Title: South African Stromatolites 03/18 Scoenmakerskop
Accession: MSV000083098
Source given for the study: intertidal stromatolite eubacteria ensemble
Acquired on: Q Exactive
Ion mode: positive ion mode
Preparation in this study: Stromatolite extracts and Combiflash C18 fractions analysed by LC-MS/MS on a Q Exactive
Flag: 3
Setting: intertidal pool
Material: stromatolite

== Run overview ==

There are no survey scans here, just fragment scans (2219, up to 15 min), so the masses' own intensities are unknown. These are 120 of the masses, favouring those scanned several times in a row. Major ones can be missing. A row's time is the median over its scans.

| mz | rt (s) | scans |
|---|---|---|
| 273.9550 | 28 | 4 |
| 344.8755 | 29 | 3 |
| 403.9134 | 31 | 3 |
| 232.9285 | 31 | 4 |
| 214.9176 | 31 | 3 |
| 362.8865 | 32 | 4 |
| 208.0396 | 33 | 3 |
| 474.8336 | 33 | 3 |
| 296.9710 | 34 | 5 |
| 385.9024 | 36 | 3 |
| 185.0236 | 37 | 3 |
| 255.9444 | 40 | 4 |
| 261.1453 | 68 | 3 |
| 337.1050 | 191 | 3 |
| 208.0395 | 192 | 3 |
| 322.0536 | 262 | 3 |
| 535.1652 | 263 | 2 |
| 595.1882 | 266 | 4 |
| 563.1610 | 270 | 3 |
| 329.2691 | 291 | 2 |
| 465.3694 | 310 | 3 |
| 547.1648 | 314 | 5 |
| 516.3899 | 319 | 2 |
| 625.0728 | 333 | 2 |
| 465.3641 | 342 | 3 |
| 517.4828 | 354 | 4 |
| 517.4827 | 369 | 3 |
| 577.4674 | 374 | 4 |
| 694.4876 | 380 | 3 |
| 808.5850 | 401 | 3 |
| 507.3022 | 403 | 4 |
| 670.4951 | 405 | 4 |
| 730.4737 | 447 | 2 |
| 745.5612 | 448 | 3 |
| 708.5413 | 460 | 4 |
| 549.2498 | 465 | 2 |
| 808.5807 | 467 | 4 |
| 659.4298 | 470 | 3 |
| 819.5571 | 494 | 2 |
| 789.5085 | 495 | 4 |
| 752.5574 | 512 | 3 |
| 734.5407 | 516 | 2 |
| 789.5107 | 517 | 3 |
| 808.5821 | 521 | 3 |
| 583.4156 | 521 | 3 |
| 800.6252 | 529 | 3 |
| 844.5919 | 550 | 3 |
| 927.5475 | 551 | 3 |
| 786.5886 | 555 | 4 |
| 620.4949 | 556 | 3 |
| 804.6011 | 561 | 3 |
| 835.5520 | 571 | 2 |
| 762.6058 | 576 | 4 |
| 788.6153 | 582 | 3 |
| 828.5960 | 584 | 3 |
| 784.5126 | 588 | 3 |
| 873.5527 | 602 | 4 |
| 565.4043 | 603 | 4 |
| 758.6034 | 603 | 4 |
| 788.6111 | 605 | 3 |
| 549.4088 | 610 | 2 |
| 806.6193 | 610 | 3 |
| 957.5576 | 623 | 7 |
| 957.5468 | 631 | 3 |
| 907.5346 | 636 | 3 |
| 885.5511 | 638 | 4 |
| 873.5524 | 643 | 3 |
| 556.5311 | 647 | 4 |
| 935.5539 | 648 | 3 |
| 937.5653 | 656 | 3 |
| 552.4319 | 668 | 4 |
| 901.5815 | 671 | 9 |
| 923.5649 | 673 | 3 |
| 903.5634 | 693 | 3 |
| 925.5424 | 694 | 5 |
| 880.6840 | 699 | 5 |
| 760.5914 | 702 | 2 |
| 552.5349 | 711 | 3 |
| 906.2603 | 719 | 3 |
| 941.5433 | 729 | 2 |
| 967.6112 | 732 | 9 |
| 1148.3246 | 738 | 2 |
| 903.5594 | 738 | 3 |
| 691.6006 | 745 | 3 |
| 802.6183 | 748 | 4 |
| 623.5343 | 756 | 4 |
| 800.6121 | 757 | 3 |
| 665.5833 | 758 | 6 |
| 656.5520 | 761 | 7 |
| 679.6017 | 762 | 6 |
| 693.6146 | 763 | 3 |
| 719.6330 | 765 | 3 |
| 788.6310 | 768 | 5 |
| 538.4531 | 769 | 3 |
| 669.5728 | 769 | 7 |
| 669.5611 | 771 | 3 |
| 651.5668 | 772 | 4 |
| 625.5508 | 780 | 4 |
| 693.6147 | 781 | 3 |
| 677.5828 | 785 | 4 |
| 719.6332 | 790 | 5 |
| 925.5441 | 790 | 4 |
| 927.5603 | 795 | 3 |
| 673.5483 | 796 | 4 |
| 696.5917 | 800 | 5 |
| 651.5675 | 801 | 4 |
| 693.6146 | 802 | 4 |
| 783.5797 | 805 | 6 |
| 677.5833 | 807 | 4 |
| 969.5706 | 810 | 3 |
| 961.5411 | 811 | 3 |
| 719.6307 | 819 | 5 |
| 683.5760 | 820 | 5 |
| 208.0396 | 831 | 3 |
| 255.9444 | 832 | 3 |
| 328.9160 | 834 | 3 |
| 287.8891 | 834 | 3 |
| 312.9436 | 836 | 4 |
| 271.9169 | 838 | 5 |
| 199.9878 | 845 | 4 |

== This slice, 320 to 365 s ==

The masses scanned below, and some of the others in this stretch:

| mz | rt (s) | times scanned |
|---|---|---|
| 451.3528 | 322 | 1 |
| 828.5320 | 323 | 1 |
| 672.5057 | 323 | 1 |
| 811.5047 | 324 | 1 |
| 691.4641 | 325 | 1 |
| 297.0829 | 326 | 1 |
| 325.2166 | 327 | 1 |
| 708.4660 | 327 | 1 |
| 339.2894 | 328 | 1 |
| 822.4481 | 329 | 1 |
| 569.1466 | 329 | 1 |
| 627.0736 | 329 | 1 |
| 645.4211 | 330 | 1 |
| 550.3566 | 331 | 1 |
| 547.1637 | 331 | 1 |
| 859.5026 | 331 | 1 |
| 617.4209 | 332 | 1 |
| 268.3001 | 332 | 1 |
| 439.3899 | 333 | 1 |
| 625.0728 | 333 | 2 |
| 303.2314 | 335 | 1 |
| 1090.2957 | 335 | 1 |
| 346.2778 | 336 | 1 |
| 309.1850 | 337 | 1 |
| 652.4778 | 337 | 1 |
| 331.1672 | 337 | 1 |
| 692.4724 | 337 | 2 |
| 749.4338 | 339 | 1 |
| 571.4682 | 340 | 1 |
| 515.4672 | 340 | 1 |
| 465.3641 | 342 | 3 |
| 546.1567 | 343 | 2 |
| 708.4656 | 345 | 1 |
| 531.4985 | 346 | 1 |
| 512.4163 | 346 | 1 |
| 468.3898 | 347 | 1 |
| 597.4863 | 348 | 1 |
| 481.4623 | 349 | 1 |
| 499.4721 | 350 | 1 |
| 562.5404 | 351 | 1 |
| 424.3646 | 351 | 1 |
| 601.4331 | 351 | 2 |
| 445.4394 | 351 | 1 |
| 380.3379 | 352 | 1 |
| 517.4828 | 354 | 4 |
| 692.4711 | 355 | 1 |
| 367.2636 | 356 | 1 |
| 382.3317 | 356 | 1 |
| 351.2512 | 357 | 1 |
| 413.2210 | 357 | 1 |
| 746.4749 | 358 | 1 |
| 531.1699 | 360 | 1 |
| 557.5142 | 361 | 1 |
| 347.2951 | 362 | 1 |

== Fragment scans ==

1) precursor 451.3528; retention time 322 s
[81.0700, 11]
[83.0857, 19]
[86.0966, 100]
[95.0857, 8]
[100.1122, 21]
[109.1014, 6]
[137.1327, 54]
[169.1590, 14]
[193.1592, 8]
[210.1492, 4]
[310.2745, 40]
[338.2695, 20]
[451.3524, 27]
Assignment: Tentative composition C26H47N2O4+.
Peaks:
  81.0700 C6H9+
  83.0857 C6H11+
  86.0966 C5H12N+
  95.0857 C7H11+
  100.1122 C6H14N+
  109.1014 C8H13+
  137.1327 C10H17+
  169.1590 C11H21O+
  193.1592 C13H21O+
  210.1492 C12H20NO2+
  310.2745 C19H36NO2+
  338.2695 C20H36NO3+
  451.3524 C26H47N2O4+ precursor

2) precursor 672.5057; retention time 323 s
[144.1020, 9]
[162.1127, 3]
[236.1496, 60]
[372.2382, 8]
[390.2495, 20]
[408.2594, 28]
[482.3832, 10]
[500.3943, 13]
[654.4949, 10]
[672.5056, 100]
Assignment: Best formula C37H69NO9 as [M+H]+; not identified further.
Peaks:
  144.1020 C7H14NO2+
  162.1127 C7H16NO3+
  236.1496 C10H22NO5+
  372.2382 C19H34NO6+
  390.2495 C19H36NO7+
  408.2594 C19H38NO8+
  482.3832 C28H52NO5+
  500.3943 C28H54NO6+
  654.4949 C37H68NO8+
  672.5056 C37H70NO9+ precursor

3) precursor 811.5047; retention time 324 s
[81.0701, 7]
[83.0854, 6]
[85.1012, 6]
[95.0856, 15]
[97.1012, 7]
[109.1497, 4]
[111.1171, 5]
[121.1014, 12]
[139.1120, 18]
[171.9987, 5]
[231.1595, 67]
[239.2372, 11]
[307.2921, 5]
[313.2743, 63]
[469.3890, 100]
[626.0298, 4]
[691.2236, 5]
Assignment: Fragments with one fitting formula: 139.1120 C9H15O+, 121.1014 C9H13+, 111.1171 C8H15+, 97.1012 C7H13+, 95.0856 C7H11+, 85.1012 C6H13+, 83.0854 C6H11+, 81.0701 C6H9+. No confident formula. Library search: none.

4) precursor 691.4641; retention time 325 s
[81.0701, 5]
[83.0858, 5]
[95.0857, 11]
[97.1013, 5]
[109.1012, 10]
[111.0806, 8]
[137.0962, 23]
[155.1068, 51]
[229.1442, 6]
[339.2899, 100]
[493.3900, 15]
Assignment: Candidate ion formulas, none certain: C36H67O12+ 0.62. The first would be C36H66O12 as [M+H]+. Under C36H67O12+: assigned product ions: 493.3900 C30H53O5+, 339.2899 C21H39O3+, 229.1442 C12H21O4+, 155.1068 C9H15O2+, 137.0962 C9H13O+, 111.0806 C7H11O+, 109.1012 C8H13+, 97.1013 C7H13+, 95.0857 C7H11+, 83.0858 C6H11+, 81.0701 C6H9+. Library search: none.

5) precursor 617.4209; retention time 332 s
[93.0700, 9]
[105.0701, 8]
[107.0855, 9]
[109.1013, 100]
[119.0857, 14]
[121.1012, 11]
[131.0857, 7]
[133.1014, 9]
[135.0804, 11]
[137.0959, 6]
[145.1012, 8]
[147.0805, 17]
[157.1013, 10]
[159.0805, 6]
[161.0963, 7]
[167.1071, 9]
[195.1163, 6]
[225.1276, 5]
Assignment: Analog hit: Fucoxanthin | CC(=O)OC1CC(C)(C)C(=C=CC(C)=CC=CC(C)=CC=CC=C(C)C=CC=C(C)C(=O)CC23OC2(C)CC(O)CC3(C)C)C(C)(O)C1 | [M+H]+ | delta -42.0106 | -C2H2O. Formula C40H56O5, [M+H]+. Probably an acetyl group removed; the site is not known. The scaffold is a hypothesis.
Peaks:
  93.0700 C7H9+
  105.0701 C8H9+
  107.0855 C8H11+
  109.1013 C8H13+
  119.0857 C9H11+
  121.1012 C9H13+
  131.0857 C10H11+
  133.1014 C10H13+
  135.0804 C9H11O+
  137.0959 C9H13O+
  145.1012 C11H13+
  147.0805 C10H11O+
  157.1013 C12H13+
  159.0805 C11H11O+
  161.0963 C11H13O+
  195.1163 C15H15+

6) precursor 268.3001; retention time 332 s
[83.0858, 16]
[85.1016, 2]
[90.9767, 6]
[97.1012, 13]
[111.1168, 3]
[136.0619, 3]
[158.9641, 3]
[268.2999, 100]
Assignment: Composition C18H38N+; not identified further.
Peaks:
  83.0858 C6H11+
  85.1016 C6H13+
  97.1012 C7H13+
  111.1168 C8H15+
  268.2999 C18H38N+ precursor

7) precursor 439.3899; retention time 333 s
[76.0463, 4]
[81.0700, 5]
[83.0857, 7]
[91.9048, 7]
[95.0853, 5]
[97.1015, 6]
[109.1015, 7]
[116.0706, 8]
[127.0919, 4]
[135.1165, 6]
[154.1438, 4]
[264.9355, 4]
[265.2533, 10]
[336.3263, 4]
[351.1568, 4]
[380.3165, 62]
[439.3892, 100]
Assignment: Composition C26H51N2O3+; not identified further.
Peaks:
  81.0700 C6H9+
  83.0857 C6H11+
  95.0853 C7H11+
  97.1015 C7H13+
  109.1015 C8H13+
  116.0706 C5H10NO2+
  135.1165 C10H15+
  265.2533 C18H33O+
  336.3263 C22H42NO+
  380.3165 C23H42NO3+
  439.3892 C26H51N2O3+ precursor

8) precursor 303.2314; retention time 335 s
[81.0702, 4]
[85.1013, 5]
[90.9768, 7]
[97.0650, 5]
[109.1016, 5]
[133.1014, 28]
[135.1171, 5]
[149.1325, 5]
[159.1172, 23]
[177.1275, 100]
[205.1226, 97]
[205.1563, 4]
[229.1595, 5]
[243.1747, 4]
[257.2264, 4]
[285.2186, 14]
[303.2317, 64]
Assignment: Composition C20H31O2+; not identified further.
Peaks:
  81.0702 C6H9+
  85.1013 C6H13+
  97.0650 C6H9O+
  109.1016 C8H13+
  133.1014 C10H13+
  135.1171 C10H15+
  149.1325 C11H17+
  159.1172 C12H15+
  177.1275 C12H17O+
  205.1226 C13H17O2+
  229.1595 C16H21O+
  243.1747 C17H23O+
  257.2264 C19H29+
  303.2317 C20H31O2+ precursor

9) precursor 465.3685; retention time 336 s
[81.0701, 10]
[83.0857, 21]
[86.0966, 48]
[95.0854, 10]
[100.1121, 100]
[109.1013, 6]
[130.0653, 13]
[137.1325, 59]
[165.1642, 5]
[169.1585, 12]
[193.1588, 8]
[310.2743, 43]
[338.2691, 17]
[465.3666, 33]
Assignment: Composition C27H49N2O4+; not identified further.
Peaks:
  81.0701 C6H9+
  83.0857 C6H11+
  86.0966 C5H12N+
  95.0854 C7H11+
  100.1121 C6H14N+
  109.1013 C8H13+
  130.0653 C9H8N+
  137.1325 C10H17+
  165.1642 C12H21+
  169.1585 C11H21O+
  193.1588 C13H21O+
  310.2743 C19H36NO2+
  338.2691 C20H36NO3+
  465.3666 C27H49N2O4+ precursor

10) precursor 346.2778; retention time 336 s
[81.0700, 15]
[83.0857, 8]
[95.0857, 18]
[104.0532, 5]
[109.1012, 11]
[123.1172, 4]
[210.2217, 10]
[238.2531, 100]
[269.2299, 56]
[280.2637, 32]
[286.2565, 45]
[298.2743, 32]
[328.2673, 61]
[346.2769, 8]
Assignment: Ion C19H40NO2S+, likely [M+H]+ of C19H39NO2S; structure open.
Peaks:
  81.0700 C6H9+
  83.0857 C6H11+
  95.0857 C7H11+
  104.0532 C4H10NS+
  109.1012 C8H13+
  123.1172 C9H15+
  210.2217 C14H28N+
  238.2531 C16H32N+
  269.2299 C17H33S+
  280.2637 C18H34NO+
  286.2565 C17H36NS+
  298.2743 C18H36NO2+
  328.2673 C19H38NOS+
  346.2769 C19H40NO2S+ precursor

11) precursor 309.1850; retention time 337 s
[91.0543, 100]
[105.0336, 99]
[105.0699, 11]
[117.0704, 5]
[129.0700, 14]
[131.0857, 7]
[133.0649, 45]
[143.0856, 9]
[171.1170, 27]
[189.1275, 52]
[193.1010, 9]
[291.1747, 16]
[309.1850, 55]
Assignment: Ion C21H25O2+, likely [M+H]+ of C21H24O2; structure open.
Peaks:
  91.0543 C7H7+
  105.0336 C7H5O+
  105.0699 C8H9+
  117.0704 C9H9+
  129.0700 C10H9+
  131.0857 C10H11+
  133.0649 C9H9O+
  143.0856 C11H11+
  171.1170 C13H15+
  189.1275 C13H17O+
  193.1010 C15H13+
  291.1747 C21H23O+
  309.1850 C21H25O2+ precursor

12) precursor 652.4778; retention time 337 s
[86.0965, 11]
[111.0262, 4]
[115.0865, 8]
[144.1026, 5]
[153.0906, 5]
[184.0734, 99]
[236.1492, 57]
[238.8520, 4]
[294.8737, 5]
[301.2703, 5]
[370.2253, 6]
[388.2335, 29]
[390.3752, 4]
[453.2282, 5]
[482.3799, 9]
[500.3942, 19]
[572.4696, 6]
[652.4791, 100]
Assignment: Fragments with one fitting formula: 144.1026 C7H14NO2+, 115.0865 C5H11N2O+, 86.0965 C5H12N+. No confident formula. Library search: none.

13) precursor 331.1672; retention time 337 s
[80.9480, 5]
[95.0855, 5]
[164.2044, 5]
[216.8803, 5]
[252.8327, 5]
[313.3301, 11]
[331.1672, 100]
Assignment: Elutes with scan 11, and the two masses fit one molecule, C21H24O2, as [M+H]+ there and [M+Na]+ here. The ion is then C21H24NaO2+.

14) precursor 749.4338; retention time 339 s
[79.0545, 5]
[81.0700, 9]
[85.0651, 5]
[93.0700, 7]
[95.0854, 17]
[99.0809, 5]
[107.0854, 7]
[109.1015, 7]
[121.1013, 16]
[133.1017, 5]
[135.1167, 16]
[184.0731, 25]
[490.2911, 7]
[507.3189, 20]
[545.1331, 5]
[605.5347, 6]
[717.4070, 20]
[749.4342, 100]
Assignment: Mass differences fit CH4O to 717.4070. Fragments with one fitting formula: 135.1167 C10H15+, 133.1017 C10H13+, 121.1013 C9H13+, 109.1015 C8H13+, 107.0854 C8H11+, 99.0809 C6H11O+, 95.0854 C7H11+, 93.0700 C7H9+, 85.0651 C5H9O+, 81.0700 C6H9+, 79.0545 C6H7+. No confident formula. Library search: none.

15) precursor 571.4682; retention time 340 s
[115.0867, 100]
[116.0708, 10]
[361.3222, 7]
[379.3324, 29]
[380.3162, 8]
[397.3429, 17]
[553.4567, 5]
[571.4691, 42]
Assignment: Ion C32H63N2O6+, likely [M+H]+ of C32H62N2O6; structure open. Likely class: Carboxylic acids and derivatives.
Peaks:
  115.0867 C5H11N2O+
  116.0708 C5H10NO2+
  379.3324 C23H43N2O2+
  380.3162 C23H42NO3+
  397.3429 C23H45N2O3+
  553.4567 C32H61N2O5+
  571.4691 C32H63N2O6+ precursor

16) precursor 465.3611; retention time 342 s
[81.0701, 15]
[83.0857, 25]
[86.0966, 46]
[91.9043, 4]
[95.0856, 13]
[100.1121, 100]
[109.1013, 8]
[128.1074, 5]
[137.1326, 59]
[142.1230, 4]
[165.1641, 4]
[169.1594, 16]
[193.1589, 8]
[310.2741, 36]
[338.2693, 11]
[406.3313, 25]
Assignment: Fragments with one fitting formula: 169.1594 C11H21O+, 137.1326 C10H17+, 109.1013 C8H13+, 100.1121 C6H14N+, 95.0856 C7H11+, 86.0966 C5H12N+, 83.0857 C6H11+, 81.0701 C6H9+. Commonly read as 86.0966 (leucine or isoleucine immonium), though other structures fit. No confident formula. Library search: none.

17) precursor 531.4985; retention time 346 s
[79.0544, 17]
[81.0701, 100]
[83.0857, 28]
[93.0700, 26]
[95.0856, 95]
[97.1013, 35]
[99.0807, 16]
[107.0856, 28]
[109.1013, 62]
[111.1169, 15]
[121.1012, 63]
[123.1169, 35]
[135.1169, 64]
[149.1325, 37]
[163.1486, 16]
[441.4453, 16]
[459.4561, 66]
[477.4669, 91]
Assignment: Ion C32H67O5+, likely [M+H]+ of C32H66O5; structure open.
Peaks:
  79.0544 C6H7+
  81.0701 C6H9+
  83.0857 C6H11+
  93.0700 C7H9+
  95.0856 C7H11+
  97.1013 C7H13+
  99.0807 C6H11O+
  107.0856 C8H11+
  109.1013 C8H13+
  111.1169 C8H15+
  121.1012 C9H13+
  123.1169 C9H15+
  135.1169 C10H15+
  149.1325 C11H17+
  163.1486 C12H19+
  441.4453 C32H57+
  459.4561 C32H59O+
  477.4669 C32H61O2+

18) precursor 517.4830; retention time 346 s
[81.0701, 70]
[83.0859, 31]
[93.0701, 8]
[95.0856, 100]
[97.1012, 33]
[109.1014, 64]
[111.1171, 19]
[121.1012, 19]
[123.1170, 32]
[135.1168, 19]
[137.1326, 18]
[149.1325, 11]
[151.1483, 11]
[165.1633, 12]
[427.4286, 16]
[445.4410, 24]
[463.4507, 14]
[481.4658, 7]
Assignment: Ion C31H65O5+, likely [M+H]+ of C31H64O5; structure open.
Peaks:
  81.0701 C6H9+
  83.0859 C6H11+
  93.0701 C7H9+
  95.0856 C7H11+
  97.1012 C7H13+
  109.1014 C8H13+
  111.1171 C8H15+
  121.1012 C9H13+
  123.1170 C9H15+
  135.1168 C10H15+
  137.1326 C10H17+
  149.1325 C11H17+
  151.1483 C11H19+
  165.1633 C12H21+
  427.4286 C31H55+
  445.4410 C31H57O+
  463.4507 C31H59O2+

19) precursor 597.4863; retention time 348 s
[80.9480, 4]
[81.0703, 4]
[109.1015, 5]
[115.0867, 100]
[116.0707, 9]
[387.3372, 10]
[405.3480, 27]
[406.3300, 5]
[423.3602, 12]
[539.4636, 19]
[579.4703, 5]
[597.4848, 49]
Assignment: Ion C34H65N2O6+, likely [M+H]+ of C34H64N2O6; structure open.
Peaks:
  81.0703 C6H9+
  109.1015 C8H13+
  115.0867 C5H11N2O+
  116.0707 C5H10NO2+
  405.3480 C25H45N2O2+
  423.3602 C25H47N2O3+
  597.4848 C34H65N2O6+ precursor

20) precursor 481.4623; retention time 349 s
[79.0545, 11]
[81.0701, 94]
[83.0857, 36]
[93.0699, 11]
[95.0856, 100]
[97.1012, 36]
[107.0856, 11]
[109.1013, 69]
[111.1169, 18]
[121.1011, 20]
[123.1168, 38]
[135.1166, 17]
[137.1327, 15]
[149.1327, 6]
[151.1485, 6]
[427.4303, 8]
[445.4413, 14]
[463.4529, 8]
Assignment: Composition C31H61O3+; not identified further.
Peaks:
  79.0545 C6H7+
  81.0701 C6H9+
  83.0857 C6H11+
  93.0699 C7H9+
  95.0856 C7H11+
  97.1012 C7H13+
  107.0856 C8H11+
  109.1013 C8H13+
  111.1169 C8H15+
  121.1011 C9H13+
  123.1168 C9H15+
  135.1166 C10H15+
  137.1327 C10H17+
  149.1327 C11H17+
  151.1485 C11H19+
  427.4303 C31H55+
  445.4413 C31H57O+
  463.4529 C31H59O2+

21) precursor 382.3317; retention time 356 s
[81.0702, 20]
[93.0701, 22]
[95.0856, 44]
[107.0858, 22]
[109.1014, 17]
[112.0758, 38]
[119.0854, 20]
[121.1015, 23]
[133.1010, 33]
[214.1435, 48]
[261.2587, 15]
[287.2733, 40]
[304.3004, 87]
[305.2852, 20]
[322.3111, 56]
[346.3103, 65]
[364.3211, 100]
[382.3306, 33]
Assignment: Tentatively the lipid Cer 23:2;O2 (C23H43NO3, [M+H]+).
Peaks:
  81.0702 C6H9+
  93.0701 C7H9+
  95.0856 C7H11+
  107.0858 C8H11+
  109.1014 C8H13+
  112.0758 C6H10NO+
  119.0854 C9H11+
  121.1015 C9H13+
  133.1010 C10H13+
  214.1435 C11H20NO3+
  261.2587 C19H33+
  287.2733 C21H35+
  304.3004 C21H38N+
  305.2852 C21H37O+
  322.3111 C21H40NO+
  346.3103 C23H40NO+
  364.3211 C23H42NO2+
  382.3306 C23H44NO3+ precursor

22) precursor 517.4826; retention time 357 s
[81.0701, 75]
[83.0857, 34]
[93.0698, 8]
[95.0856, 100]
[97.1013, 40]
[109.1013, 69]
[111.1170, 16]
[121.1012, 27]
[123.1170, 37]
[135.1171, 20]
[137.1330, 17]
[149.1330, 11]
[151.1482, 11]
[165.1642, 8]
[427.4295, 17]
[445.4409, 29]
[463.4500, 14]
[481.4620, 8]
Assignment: Ion C31H65O5+, likely [M+H]+ of C31H64O5; structure open.
Peaks:
  81.0701 C6H9+
  83.0857 C6H11+
  93.0698 C7H9+
  95.0856 C7H11+
  97.1013 C7H13+
  109.1013 C8H13+
  111.1170 C8H15+
  121.1012 C9H13+
  123.1170 C9H15+
  135.1171 C10H15+
  137.1330 C10H17+
  149.1330 C11H17+
  151.1482 C11H19+
  165.1642 C12H21+
  427.4295 C31H55+
  445.4409 C31H57O+
  463.4500 C31H59O2+
  481.4620 C31H61O3+

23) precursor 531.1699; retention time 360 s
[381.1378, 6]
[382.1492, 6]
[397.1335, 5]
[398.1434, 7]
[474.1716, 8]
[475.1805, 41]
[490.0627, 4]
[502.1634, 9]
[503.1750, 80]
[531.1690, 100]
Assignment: Mass differences fit CO to 503.1750. Candidate ion formulas, none certain: C28H27N4O5S+ 0.17; C21H32NaO14+ 0.13. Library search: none.

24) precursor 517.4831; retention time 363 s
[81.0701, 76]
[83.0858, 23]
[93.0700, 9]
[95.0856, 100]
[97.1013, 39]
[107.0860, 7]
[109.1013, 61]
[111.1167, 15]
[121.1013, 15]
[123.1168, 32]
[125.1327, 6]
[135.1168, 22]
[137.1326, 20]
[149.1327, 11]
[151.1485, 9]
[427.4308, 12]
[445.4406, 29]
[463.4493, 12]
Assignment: Ion C31H65O5+, likely [M+H]+ of C31H64O5; structure open.
Peaks:
  81.0701 C6H9+
  83.0858 C6H11+
  93.0700 C7H9+
  95.0856 C7H11+
  97.1013 C7H13+
  107.0860 C8H11+
  109.1013 C8H13+
  111.1167 C8H15+
  121.1013 C9H13+
  123.1168 C9H15+
  125.1327 C9H17+
  135.1168 C10H15+
  137.1326 C10H17+
  149.1327 C11H17+
  151.1485 C11H19+
  427.4308 C31H55+
  445.4406 C31H57O+
  463.4493 C31H59O2+

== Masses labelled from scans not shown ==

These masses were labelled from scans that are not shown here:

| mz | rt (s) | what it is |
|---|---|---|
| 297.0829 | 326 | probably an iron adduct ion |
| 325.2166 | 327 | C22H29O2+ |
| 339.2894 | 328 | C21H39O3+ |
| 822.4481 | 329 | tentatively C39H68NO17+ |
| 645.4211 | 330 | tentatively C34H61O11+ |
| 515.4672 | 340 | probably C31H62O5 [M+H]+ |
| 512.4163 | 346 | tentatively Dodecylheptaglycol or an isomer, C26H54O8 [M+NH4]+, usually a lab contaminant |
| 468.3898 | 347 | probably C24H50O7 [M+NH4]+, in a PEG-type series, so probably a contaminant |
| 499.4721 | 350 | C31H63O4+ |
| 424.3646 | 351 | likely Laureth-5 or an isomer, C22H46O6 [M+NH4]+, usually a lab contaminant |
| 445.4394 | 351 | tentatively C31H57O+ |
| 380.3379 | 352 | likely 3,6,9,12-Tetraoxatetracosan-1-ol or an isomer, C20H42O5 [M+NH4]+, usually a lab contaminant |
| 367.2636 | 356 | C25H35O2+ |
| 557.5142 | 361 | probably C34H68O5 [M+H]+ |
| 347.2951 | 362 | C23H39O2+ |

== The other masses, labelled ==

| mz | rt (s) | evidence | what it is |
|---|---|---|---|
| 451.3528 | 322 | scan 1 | tentatively C26H47N2O4+ |
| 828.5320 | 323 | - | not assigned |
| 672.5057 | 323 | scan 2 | probably C37H69NO9 [M+H]+ |
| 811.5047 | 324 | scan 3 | not assigned |
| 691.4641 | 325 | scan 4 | not assigned |
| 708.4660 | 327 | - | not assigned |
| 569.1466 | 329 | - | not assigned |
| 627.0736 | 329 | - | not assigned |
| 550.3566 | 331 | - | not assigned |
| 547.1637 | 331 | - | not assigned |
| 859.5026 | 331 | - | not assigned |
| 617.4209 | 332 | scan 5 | probably C40H56O5 [M+H]+ |
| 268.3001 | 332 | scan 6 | C18H38N+ |
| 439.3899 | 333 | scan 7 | C26H51N2O3+ |
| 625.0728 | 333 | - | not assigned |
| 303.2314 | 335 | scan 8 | C20H31O2+ |
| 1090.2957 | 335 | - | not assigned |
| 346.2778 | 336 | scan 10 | probably C19H39NO2S [M+H]+ |
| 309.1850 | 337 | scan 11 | probably C21H24O2 [M+H]+ |
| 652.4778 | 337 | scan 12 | not assigned |
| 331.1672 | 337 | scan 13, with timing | probably [M+Na]+ of the molecule that gives 309.1850 (C21H24O2) |
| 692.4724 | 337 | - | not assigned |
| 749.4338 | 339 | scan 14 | not assigned |
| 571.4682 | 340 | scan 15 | probably C32H62N2O6 [M+H]+ |
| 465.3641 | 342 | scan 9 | C27H49N2O4+ |
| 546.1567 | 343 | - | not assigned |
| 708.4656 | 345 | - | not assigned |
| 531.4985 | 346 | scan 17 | probably C32H66O5 [M+H]+ |
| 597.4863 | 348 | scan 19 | probably C34H64N2O6 [M+H]+ |
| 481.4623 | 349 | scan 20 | C31H61O3+ |
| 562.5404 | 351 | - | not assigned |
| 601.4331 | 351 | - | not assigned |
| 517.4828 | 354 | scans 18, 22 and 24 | probably C31H64O5 [M+H]+ |
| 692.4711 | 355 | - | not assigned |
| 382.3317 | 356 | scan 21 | tentatively Cer 23:2;O2, C23H43NO3 [M+H]+ |
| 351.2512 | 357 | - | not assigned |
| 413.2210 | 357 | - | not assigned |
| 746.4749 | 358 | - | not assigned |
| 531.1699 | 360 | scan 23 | not assigned |

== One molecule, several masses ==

- At 337 s, 2 masses probably come from one molecule, C21H24O2: 309.1850 [M+H]+ and 331.1672 [M+Na]+.